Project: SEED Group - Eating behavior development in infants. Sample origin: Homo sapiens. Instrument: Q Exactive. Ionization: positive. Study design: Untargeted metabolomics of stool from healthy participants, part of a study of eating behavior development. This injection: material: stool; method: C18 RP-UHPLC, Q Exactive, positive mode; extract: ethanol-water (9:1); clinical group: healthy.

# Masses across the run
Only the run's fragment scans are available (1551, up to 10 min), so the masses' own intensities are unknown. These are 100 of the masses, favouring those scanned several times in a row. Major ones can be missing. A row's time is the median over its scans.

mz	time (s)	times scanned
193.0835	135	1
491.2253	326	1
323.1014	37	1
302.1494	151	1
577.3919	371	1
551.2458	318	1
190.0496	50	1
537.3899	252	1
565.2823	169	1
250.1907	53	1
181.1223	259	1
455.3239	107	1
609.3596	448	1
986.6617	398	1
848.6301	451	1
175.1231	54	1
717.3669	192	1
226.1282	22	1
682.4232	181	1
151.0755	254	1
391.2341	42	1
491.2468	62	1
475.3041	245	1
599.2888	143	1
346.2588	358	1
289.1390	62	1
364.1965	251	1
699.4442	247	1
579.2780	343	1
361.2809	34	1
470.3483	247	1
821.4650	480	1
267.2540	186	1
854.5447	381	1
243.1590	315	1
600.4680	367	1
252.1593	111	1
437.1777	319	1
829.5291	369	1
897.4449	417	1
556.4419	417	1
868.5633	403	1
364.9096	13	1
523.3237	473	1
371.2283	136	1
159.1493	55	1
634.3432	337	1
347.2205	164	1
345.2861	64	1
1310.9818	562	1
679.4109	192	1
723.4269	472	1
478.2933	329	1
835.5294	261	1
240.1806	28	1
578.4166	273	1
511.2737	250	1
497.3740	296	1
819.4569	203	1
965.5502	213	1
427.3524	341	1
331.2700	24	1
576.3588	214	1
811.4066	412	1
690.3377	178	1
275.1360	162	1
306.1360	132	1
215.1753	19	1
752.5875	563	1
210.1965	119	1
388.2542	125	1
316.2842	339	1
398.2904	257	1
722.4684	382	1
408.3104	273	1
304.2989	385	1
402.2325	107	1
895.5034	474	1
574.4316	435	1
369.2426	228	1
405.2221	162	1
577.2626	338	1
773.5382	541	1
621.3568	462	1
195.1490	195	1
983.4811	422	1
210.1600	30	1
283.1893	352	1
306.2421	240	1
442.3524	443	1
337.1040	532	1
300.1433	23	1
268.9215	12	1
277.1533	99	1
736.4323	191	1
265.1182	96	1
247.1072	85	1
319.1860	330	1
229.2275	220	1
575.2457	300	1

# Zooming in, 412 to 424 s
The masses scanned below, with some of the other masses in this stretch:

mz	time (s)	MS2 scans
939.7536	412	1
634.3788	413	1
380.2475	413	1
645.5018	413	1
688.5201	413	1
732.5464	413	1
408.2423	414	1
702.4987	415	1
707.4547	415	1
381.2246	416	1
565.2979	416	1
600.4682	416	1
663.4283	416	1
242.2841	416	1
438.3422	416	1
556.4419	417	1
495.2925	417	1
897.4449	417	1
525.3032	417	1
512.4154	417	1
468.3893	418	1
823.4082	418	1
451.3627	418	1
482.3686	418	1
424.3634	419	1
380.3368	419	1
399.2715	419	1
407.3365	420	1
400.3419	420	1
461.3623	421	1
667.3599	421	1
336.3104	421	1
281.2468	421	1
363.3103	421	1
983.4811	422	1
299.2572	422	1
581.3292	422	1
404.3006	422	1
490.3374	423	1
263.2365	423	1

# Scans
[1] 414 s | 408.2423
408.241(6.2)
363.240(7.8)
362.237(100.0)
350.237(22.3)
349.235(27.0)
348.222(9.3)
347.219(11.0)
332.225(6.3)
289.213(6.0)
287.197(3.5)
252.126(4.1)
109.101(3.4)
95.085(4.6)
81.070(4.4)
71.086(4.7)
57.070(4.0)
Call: Neutral losses: CH2O2 to 362.237. Ranked ion formulas (unconfirmed): C19H38NO6S+ 0.10. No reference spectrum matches.

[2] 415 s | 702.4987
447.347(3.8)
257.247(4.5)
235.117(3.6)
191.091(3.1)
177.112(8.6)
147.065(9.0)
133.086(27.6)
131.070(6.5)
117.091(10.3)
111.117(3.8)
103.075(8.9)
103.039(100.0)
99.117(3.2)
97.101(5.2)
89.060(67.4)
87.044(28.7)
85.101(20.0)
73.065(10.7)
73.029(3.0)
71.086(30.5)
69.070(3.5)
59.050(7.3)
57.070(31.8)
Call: Tentatively CCCCCCCCCCCCOCCOCCOCCOCCOCCOCCOCCOCCOCCOCCOCC(=O)O or a related isomer (C34H68O13, [M+NH4]+).
Annotated peaks:
- 257.247 C16H33O2+
- 177.112 C8H17O4+
- 147.065 C6H11O4+
- 131.070 C6H11O3+
- 117.091 C6H13O2+
- 103.075 C5H11O2+
- 103.039 C4H7O3+
- 97.101 C7H13+
- 89.060 C4H9O2+
- 87.044 C4H7O2+
- 85.101 C6H13+
- 73.065 C4H9O+
- 71.086 C5H11+
- 59.050 C3H7O+
- 57.070 C4H9+

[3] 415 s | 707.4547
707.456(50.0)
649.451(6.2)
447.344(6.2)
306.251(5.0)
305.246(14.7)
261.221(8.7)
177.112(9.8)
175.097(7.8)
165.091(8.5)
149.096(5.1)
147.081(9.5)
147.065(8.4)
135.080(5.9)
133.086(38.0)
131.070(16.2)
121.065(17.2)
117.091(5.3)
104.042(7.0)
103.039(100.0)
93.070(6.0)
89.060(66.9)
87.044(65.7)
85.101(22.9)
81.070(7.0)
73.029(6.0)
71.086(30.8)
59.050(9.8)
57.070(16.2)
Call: Elutes with scan 2, and the two masses fit one molecule, C34H68O13, as [M+NH4]+ there and [M+Na]+ here. That would make the ion C34H68NaO13+.
Annotated peaks:
- 707.456 C34H68NaO13+ (precursor)
- 261.221 C18H29O+
- 177.112 C8H17O4+
- 175.097 C8H15O4+
- 165.091 C10H13O2+
- 149.096 C10H13O+
- 147.081 C10H11O+
- 147.065 C6H11O4+
- 135.080 C9H11O+
- 131.070 C6H11O3+
- 121.065 C8H9O+
- 117.091 C6H13O2+
- 103.039 C4H7O3+
- 93.070 C7H9+
- 89.060 C4H9O2+
- 87.044 C4H7O2+
- 85.101 C6H13+
- 81.070 C6H9+
- 73.029 C3H5O2+
- 71.086 C5H11+
- 59.050 C3H7O+
- 57.070 C4H9+

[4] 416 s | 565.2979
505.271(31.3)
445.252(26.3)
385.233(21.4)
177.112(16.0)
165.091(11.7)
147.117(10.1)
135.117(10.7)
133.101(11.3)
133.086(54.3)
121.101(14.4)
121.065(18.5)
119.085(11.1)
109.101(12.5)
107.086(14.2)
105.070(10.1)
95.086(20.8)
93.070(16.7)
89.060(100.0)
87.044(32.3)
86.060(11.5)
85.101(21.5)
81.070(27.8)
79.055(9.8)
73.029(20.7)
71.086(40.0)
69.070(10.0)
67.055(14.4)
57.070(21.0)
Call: Neutral losses: C6H12O6 to 385.233. Small ions: 147.117 C11H15+, 135.117 C10H15+, 121.101 C9H13+, 121.065 C8H9O+, 119.085 C9H11+, 109.101 C8H13+, 107.086 C8H11+, 105.070 C8H9+, 95.086 C7H11+, 93.070 C7H9+, 89.060 C4H9O2+, 87.044 C4H7O2+, 86.060 C4H8NO+, 85.101 C6H13+, 81.070 C6H9+, 79.055 C6H7+, 73.029 C3H5O2+, 71.086 C5H11+, 69.070 C5H9+, 67.055 C5H7+, 57.070 C4H9+. No formula scored well. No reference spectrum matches.

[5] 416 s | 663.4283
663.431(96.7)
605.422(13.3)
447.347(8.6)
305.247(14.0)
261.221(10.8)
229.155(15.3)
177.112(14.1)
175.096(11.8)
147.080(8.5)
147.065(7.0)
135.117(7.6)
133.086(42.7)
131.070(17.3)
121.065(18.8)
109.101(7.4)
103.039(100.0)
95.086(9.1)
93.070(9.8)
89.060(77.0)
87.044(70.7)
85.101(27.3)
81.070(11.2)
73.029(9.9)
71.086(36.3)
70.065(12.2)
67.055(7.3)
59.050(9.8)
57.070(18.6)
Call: Small ions: 147.065 C6H11O4+, 135.117 C10H15+, 131.070 C6H11O3+, 121.065 C8H9O+, 109.101 C8H13+, 103.039 C4H7O3+, 95.086 C7H11+, 93.070 C7H9+, 89.060 C4H9O2+, 87.044 C4H7O2+, 85.101 C6H13+, 81.070 C6H9+, 73.029 C3H5O2+, 71.086 C5H11+, 70.065 C4H8N+, 67.055 C5H7+, 59.050 C3H7O+, 57.070 C4H9+. No formula scored well. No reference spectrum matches.

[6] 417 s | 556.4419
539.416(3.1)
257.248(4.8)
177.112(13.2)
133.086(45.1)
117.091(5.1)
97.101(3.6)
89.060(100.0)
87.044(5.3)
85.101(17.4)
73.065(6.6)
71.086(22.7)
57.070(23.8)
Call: [M+NH4]+ of C28H58O9; probably Octaethylene glycol monododecyl ether, CCCCCCCCCCCCOCCOCCOCCOCCOCCOCCOCCOCCO or a near isomer. Likely class: Organooxygen compounds.
Annotated peaks:
- 257.248 C16H33O2+
- 177.112 C8H17O4+
- 117.091 C6H13O2+
- 89.060 C4H9O2+
- 87.044 C4H7O2+
- 85.101 C6H13+
- 73.065 C4H9O+
- 71.086 C5H11+
- 57.070 C4H9+

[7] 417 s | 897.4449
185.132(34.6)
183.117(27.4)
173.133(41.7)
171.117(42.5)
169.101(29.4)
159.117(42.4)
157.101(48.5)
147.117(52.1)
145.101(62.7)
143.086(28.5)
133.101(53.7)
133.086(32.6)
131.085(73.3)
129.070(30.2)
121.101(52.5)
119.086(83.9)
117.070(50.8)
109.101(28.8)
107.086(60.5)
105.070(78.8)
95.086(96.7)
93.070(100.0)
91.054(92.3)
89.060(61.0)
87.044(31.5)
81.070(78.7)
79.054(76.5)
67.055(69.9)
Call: Small ions: 173.133 C13H17+, 171.117 C13H15+, 169.101 C13H13+, 159.117 C12H15+, 157.101 C12H13+, 147.117 C11H15+, 145.101 C11H13+, 143.086 C11H11+, 131.085 C10H11+, 129.070 C10H9+, 121.101 C9H13+, 119.086 C9H11+, 117.070 C9H9+, 109.101 C8H13+, 107.086 C8H11+, 105.070 C8H9+, 95.086 C7H11+, 93.070 C7H9+, 91.054 C7H7+, 89.060 C4H9O2+, 87.044 C4H7O2+, 81.070 C6H9+, 79.054 C6H7+, 67.055 C5H7+. No formula scored well. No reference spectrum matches.

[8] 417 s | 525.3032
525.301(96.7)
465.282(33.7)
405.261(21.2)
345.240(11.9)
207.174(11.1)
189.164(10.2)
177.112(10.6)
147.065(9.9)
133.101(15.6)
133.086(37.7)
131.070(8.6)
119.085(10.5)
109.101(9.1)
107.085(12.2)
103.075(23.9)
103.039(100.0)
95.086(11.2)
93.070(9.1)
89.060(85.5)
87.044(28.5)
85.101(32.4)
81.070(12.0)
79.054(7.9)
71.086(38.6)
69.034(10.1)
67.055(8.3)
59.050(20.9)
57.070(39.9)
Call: Tentative composition C26H46NaO9+. This ion alone may not settle the call.
Annotated peaks:
- 525.301 C26H46NaO9+ (precursor)
- 465.282 C24H42NaO7+
- 405.261 C22H38NaO5+
- 345.240 C20H34NaO3+
- 207.174 C14H23O+
- 189.164 C14H21+
- 177.112 C8H17O4+
- 147.065 C6H11O4+
- 131.070 C6H11O3+
- 119.085 C9H11+
- 109.101 C8H13+
- 107.085 C8H11+
- 103.075 C5H11O2+
- 103.039 C4H7O3+
- 95.086 C7H11+
- 93.070 C7H9+
- 89.060 C4H9O2+
- 87.044 C4H7O2+
- 85.101 C6H13+
- 81.070 C6H9+
- 79.054 C6H7+
- 71.086 C5H11+
- 69.034 C4H5O+
- 67.055 C5H7+
- 59.050 C3H7O+
- 57.070 C4H9+

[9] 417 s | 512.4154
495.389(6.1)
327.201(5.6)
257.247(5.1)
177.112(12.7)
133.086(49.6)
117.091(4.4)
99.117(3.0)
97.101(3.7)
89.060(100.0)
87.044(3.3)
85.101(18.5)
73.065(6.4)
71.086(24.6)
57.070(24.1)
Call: Tentatively Dodecylheptaglycol, CCCCCCCCCCCCOCCOCCOCCOCCOCCOCCOCCO or a related isomer (C26H54O8, [M+NH4]+).
Annotated peaks:
- 495.389 C26H55O8+
- 327.201 C14H31O8+
- 257.247 C16H33O2+
- 177.112 C8H17O4+
- 117.091 C6H13O2+
- 89.060 C4H9O2+
- 85.101 C6H13+
- 73.065 C4H9O+
- 71.086 C5H11+
- 57.070 C4H9+

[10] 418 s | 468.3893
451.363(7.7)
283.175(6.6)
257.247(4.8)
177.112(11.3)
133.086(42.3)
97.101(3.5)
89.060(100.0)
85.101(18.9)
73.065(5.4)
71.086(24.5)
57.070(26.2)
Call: Tentatively Hexaethylene glycol monododecyl ether, CCCCCCCCCCCCOCCOCCOCCOCCOCCOCCO or a related isomer (C24H50O7, [M+NH4]+). Likely class: Organooxygen compounds.
Annotated peaks:
- 451.363 C24H51O7+
- 283.175 C12H27O7+
- 257.247 C16H33O2+
- 85.101 C6H13+
- 73.065 C4H9O+
- 71.086 C5H11+
- 57.070 C4H9+

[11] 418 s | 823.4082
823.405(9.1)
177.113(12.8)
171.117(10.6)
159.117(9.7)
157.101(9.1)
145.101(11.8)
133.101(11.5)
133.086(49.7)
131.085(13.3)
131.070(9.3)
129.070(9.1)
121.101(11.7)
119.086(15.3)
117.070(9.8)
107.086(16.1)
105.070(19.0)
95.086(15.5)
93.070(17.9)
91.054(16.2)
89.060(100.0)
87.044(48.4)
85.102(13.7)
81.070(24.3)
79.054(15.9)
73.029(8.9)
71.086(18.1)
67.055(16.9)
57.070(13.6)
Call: Small ions: 171.117 C13H15+, 159.117 C12H15+, 157.101 C12H13+, 145.101 C11H13+, 131.085 C10H11+, 131.070 C6H11O3+, 129.070 C10H9+, 121.101 C9H13+, 119.086 C9H11+, 117.070 C9H9+, 107.086 C8H11+, 105.070 C8H9+, 95.086 C7H11+, 93.070 C7H9+, 91.054 C7H7+, 89.060 C4H9O2+, 87.044 C4H7O2+, 85.102 C6H13+, 81.070 C6H9+, 79.054 C6H7+, 73.029 C3H5O2+, 71.086 C5H11+, 67.055 C5H7+, 57.070 C4H9+. No formula scored well. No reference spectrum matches.

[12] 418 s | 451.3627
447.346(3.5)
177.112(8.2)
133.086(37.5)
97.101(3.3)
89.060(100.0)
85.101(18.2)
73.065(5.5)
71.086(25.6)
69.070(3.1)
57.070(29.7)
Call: Elutes with scan 10, and the two masses fit one molecule, C24H50O7, as [M+NH4]+ there and [M+H]+ here. Tentatively Hexaethylene glycol monododecyl ether, CCCCCCCCCCCCOCCOCCOCCOCCOCCOCCO or a related isomer (C24H50O7, [M+H]+). Likely class: Organooxygen compounds.
Annotated peaks:
- 85.101 C6H13+
- 73.065 C4H9O+
- 71.086 C5H11+
- 57.070 C4H9+

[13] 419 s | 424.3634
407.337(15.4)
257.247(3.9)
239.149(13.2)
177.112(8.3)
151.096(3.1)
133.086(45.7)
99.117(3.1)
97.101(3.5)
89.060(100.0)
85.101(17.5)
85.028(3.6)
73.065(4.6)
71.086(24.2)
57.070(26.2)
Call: Tentatively Laureth-5, CCCCCCCCCCCCOCCOCCOCCOCCOCCO or a related isomer (C22H46O6, [M+NH4]+). Likely class: Organooxygen compounds.
Annotated peaks:
- 407.337 C22H47O6+
- 239.149 C10H23O6+
- 85.101 C6H13+
- 73.065 C4H9O+
- 71.086 C5H11+
- 57.070 C4H9+

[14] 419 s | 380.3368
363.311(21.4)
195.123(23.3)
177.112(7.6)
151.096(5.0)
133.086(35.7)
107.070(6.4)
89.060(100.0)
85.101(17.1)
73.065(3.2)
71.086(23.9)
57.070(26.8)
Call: [M+NH4]+ of C20H42O5; probably 3,6,9,12-Tetraoxatetracosan-1-ol, CCCCCCCCCCCCOCCOCCOCCOCCO or a near isomer. Likely class: Organooxygen compounds.
Annotated peaks:
- 363.311 C20H43O5+
- 195.123 C8H19O5+
- 151.096 C6H15O4+
- 107.070 C4H11O3+
- 85.101 C6H13+
- 71.086 C5H11+
- 57.070 C4H9+

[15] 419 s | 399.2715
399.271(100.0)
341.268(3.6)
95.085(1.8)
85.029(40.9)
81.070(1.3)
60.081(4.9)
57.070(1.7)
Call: C20H40NaO6+; most likely C20H40O6 as [M+Na]+. No structure assigned.
Annotated peaks:
- 399.271 C20H40NaO6+ (precursor)
- 341.268 C20H37O4+
- 95.085 C7H11+
- 85.029 C4H5O2+
- 57.070 C4H9+

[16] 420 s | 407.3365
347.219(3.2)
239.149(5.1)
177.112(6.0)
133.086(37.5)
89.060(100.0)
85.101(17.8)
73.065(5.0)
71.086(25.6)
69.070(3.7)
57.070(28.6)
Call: Comes out with scan 13, and the two masses fit one molecule, C22H46O6, as [M+NH4]+ there and [M+H]+ here. Level 2: Laureth-5 | C22H46O6 | [M+H]+ | CCCCCCCCCCCCOCCOCCOCCOCCOCCO The spectrum does not place double bonds or branches.
Annotated peaks:
- 239.149 C10H23O6+
- 85.101 C6H13+
- 73.065 C4H9O+
- 71.086 C5H11+
- 69.070 C5H9+
- 57.070 C4H9+

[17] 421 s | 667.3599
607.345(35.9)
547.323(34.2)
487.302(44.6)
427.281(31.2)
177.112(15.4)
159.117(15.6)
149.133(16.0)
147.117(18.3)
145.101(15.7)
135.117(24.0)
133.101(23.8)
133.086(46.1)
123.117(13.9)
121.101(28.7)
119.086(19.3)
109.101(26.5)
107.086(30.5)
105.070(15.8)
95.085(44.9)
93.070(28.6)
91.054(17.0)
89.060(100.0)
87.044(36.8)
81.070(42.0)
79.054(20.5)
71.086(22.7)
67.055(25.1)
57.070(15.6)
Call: Small ions: 159.117 C12H15+, 149.133 C11H17+, 147.117 C11H15+, 145.101 C11H13+, 135.117 C10H15+, 123.117 C9H15+, 121.101 C9H13+, 119.086 C9H11+, 109.101 C8H13+, 107.086 C8H11+, 105.070 C8H9+, 95.085 C7H11+, 93.070 C7H9+, 91.054 C7H7+, 89.060 C4H9O2+, 87.044 C4H7O2+, 81.070 C6H9+, 79.054 C6H7+, 71.086 C5H11+, 67.055 C5H7+, 57.070 C4H9+. No formula scored well. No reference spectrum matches.

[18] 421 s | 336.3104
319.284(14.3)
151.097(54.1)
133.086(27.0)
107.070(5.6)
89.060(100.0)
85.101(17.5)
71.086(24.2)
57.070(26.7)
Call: [M+NH4]+ of C18H38O4; probably Triethylene Glycol Monododecyl Ether, CCCCCCCCCCCCOCCOCCOCCO or a near isomer. Likely class: Organooxygen compounds.
Annotated peaks:
- 319.284 C18H39O4+
- 151.097 C6H15O4+
- 107.070 C4H11O3+
- 85.101 C6H13+
- 71.086 C5H11+
- 57.070 C4H9+

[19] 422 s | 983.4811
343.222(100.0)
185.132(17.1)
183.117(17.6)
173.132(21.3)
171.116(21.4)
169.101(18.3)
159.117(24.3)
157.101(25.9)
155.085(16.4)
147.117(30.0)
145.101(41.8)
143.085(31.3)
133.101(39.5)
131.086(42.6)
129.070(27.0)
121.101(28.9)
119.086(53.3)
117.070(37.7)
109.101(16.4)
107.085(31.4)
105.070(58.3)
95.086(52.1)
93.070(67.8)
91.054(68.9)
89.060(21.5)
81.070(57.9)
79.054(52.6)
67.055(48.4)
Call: Small ions: 173.132 C13H17+, 171.116 C13H15+, 169.101 C13H13+, 159.117 C12H15+, 157.101 C12H13+, 155.085 C12H11+, 147.117 C11H15+, 145.101 C11H13+, 143.085 C11H11+, 131.086 C10H11+, 129.070 C10H9+, 121.101 C9H13+, 119.086 C9H11+, 117.070 C9H9+, 109.101 C8H13+, 107.085 C8H11+, 105.070 C8H9+, 95.086 C7H11+, 93.070 C7H9+, 91.054 C7H7+, 89.060 C4H9O2+, 81.070 C6H9+, 79.054 C6H7+, 67.055 C5H7+. No formula scored well. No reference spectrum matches.

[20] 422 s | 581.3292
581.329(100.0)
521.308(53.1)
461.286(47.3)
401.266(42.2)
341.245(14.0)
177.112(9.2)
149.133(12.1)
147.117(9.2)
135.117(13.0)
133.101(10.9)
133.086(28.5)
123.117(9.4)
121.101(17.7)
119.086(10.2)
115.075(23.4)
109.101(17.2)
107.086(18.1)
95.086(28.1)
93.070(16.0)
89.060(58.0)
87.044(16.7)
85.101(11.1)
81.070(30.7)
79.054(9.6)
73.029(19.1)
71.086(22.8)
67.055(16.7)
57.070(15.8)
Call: Tentative composition C29H50NaO10+. This ion alone may not settle the call.
Annotated peaks:
- 581.329 C29H50NaO10+ (precursor)
- 521.308 C27H46NaO8+
- 461.286 C25H42NaO6+
- 401.266 C23H38NaO4+
- 341.245 C21H34NaO2+
- 177.112 C8H17O4+
- 149.133 C11H17+
- 147.117 C11H15+
- 135.117 C10H15+
- 123.117 C9H15+
- 121.101 C9H13+
- 119.086 C9H11+
- 115.075 C6H11O2+
- 109.101 C8H13+
- 107.086 C8H11+
- 95.086 C7H11+
- 93.070 C7H9+
- 89.060 C4H9O2+
- 87.044 C4H7O2+
- 85.101 C6H13+
- 81.070 C6H9+
- 79.054 C6H7+
- 73.029 C3H5O2+
- 71.086 C5H11+
- 67.055 C5H7+
- 57.070 C4H9+

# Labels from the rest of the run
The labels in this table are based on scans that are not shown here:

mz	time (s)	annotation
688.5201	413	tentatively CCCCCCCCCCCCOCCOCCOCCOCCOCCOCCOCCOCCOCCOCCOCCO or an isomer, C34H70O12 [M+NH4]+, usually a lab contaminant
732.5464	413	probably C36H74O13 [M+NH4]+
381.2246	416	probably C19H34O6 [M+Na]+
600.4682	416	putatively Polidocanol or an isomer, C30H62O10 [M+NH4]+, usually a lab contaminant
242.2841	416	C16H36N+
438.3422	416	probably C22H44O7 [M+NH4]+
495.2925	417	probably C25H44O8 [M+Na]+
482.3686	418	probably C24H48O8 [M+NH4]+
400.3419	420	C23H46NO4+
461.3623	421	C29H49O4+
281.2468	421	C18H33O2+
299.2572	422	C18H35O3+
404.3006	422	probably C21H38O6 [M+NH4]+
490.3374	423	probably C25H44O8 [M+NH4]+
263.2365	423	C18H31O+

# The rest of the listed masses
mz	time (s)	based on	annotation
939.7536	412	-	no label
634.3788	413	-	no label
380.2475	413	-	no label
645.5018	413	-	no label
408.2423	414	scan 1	no label
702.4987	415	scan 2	tentatively CCCCCCCCCCCCOCCOCCOCCOCCOCCOCCOCCOCCOCCOCCOCC(=O)O or an isomer, C34H68O13 [M+NH4]+, usually a lab contaminant
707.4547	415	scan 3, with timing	probably [M+Na]+ of the molecule that gives 702.4987 (C34H68O13), usually a lab contaminant
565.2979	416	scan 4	no label
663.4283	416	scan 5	no label
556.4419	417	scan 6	likely Octaethylene glycol monododecyl ether or an isomer, C28H58O9 [M+NH4]+, usually a lab contaminant
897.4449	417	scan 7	no label
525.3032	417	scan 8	tentatively C26H46NaO9+
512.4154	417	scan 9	tentatively Dodecylheptaglycol or an isomer, C26H54O8 [M+NH4]+, usually a lab contaminant
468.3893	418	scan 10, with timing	probably [M+NH4]+ of the molecule that gives 451.3627 (tentatively Hexaethylene glycol monododecyl ether or an isomer), usually a lab contaminant
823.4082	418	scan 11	no label
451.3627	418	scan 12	tentatively Hexaethylene glycol monododecyl ether or an isomer, C24H50O7 [M+H]+, usually a lab contaminant
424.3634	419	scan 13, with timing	probably [M+NH4]+ of the molecule that gives 407.3365 (putatively Laureth-5 or an isomer), usually a lab contaminant
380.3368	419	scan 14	likely 3,6,9,12-Tetraoxatetracosan-1-ol or an isomer, C20H42O5 [M+NH4]+, usually a lab contaminant
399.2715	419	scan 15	probably C20H40O6 [M+Na]+
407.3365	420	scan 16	putatively Laureth-5 or an isomer, C22H46O6 [M+H]+, usually a lab contaminant
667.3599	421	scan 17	no label
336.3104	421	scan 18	likely Triethylene Glycol Monododecyl Ether or an isomer, C18H38O4 [M+NH4]+, usually a lab contaminant
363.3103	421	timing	probably [M+H]+ of the molecule that gives 380.3368 (likely 3,6,9,12-Tetraoxatetracosan-1-ol or an isomer), usually a lab contaminant
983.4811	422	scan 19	no label
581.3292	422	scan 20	tentatively C29H50NaO10+

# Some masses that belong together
- At 415 s, 2 masses probably come from one molecule, tentatively CCCCCCCCCCCCOCCOCCOCCOCCOCCOCCOCCOCCOCCOCCOCC(=O)O or an isomer (C34H68O13), usually a lab contaminant: 702.4987 [M+NH4]+ and 707.4547 [M+Na]+.
- At 418 s, 2 masses probably come from one molecule, tentatively Hexaethylene glycol monododecyl ether or an isomer (C24H50O7), usually a lab contaminant: 451.3627 [M+H]+ and 468.3893 [M+NH4]+.
- At 419 s, 2 masses probably come from one molecule, likely 3,6,9,12-Tetraoxatetracosan-1-ol or an isomer (C20H42O5), usually a lab contaminant: 380.3368 [M+NH4]+ and 363.3103 [M+H]+.
- At 420 s, 2 masses probably come from one molecule, putatively Laureth-5 or an isomer (C22H46O6), usually a lab contaminant: 407.3365 [M+H]+ and 424.3634 [M+NH4]+.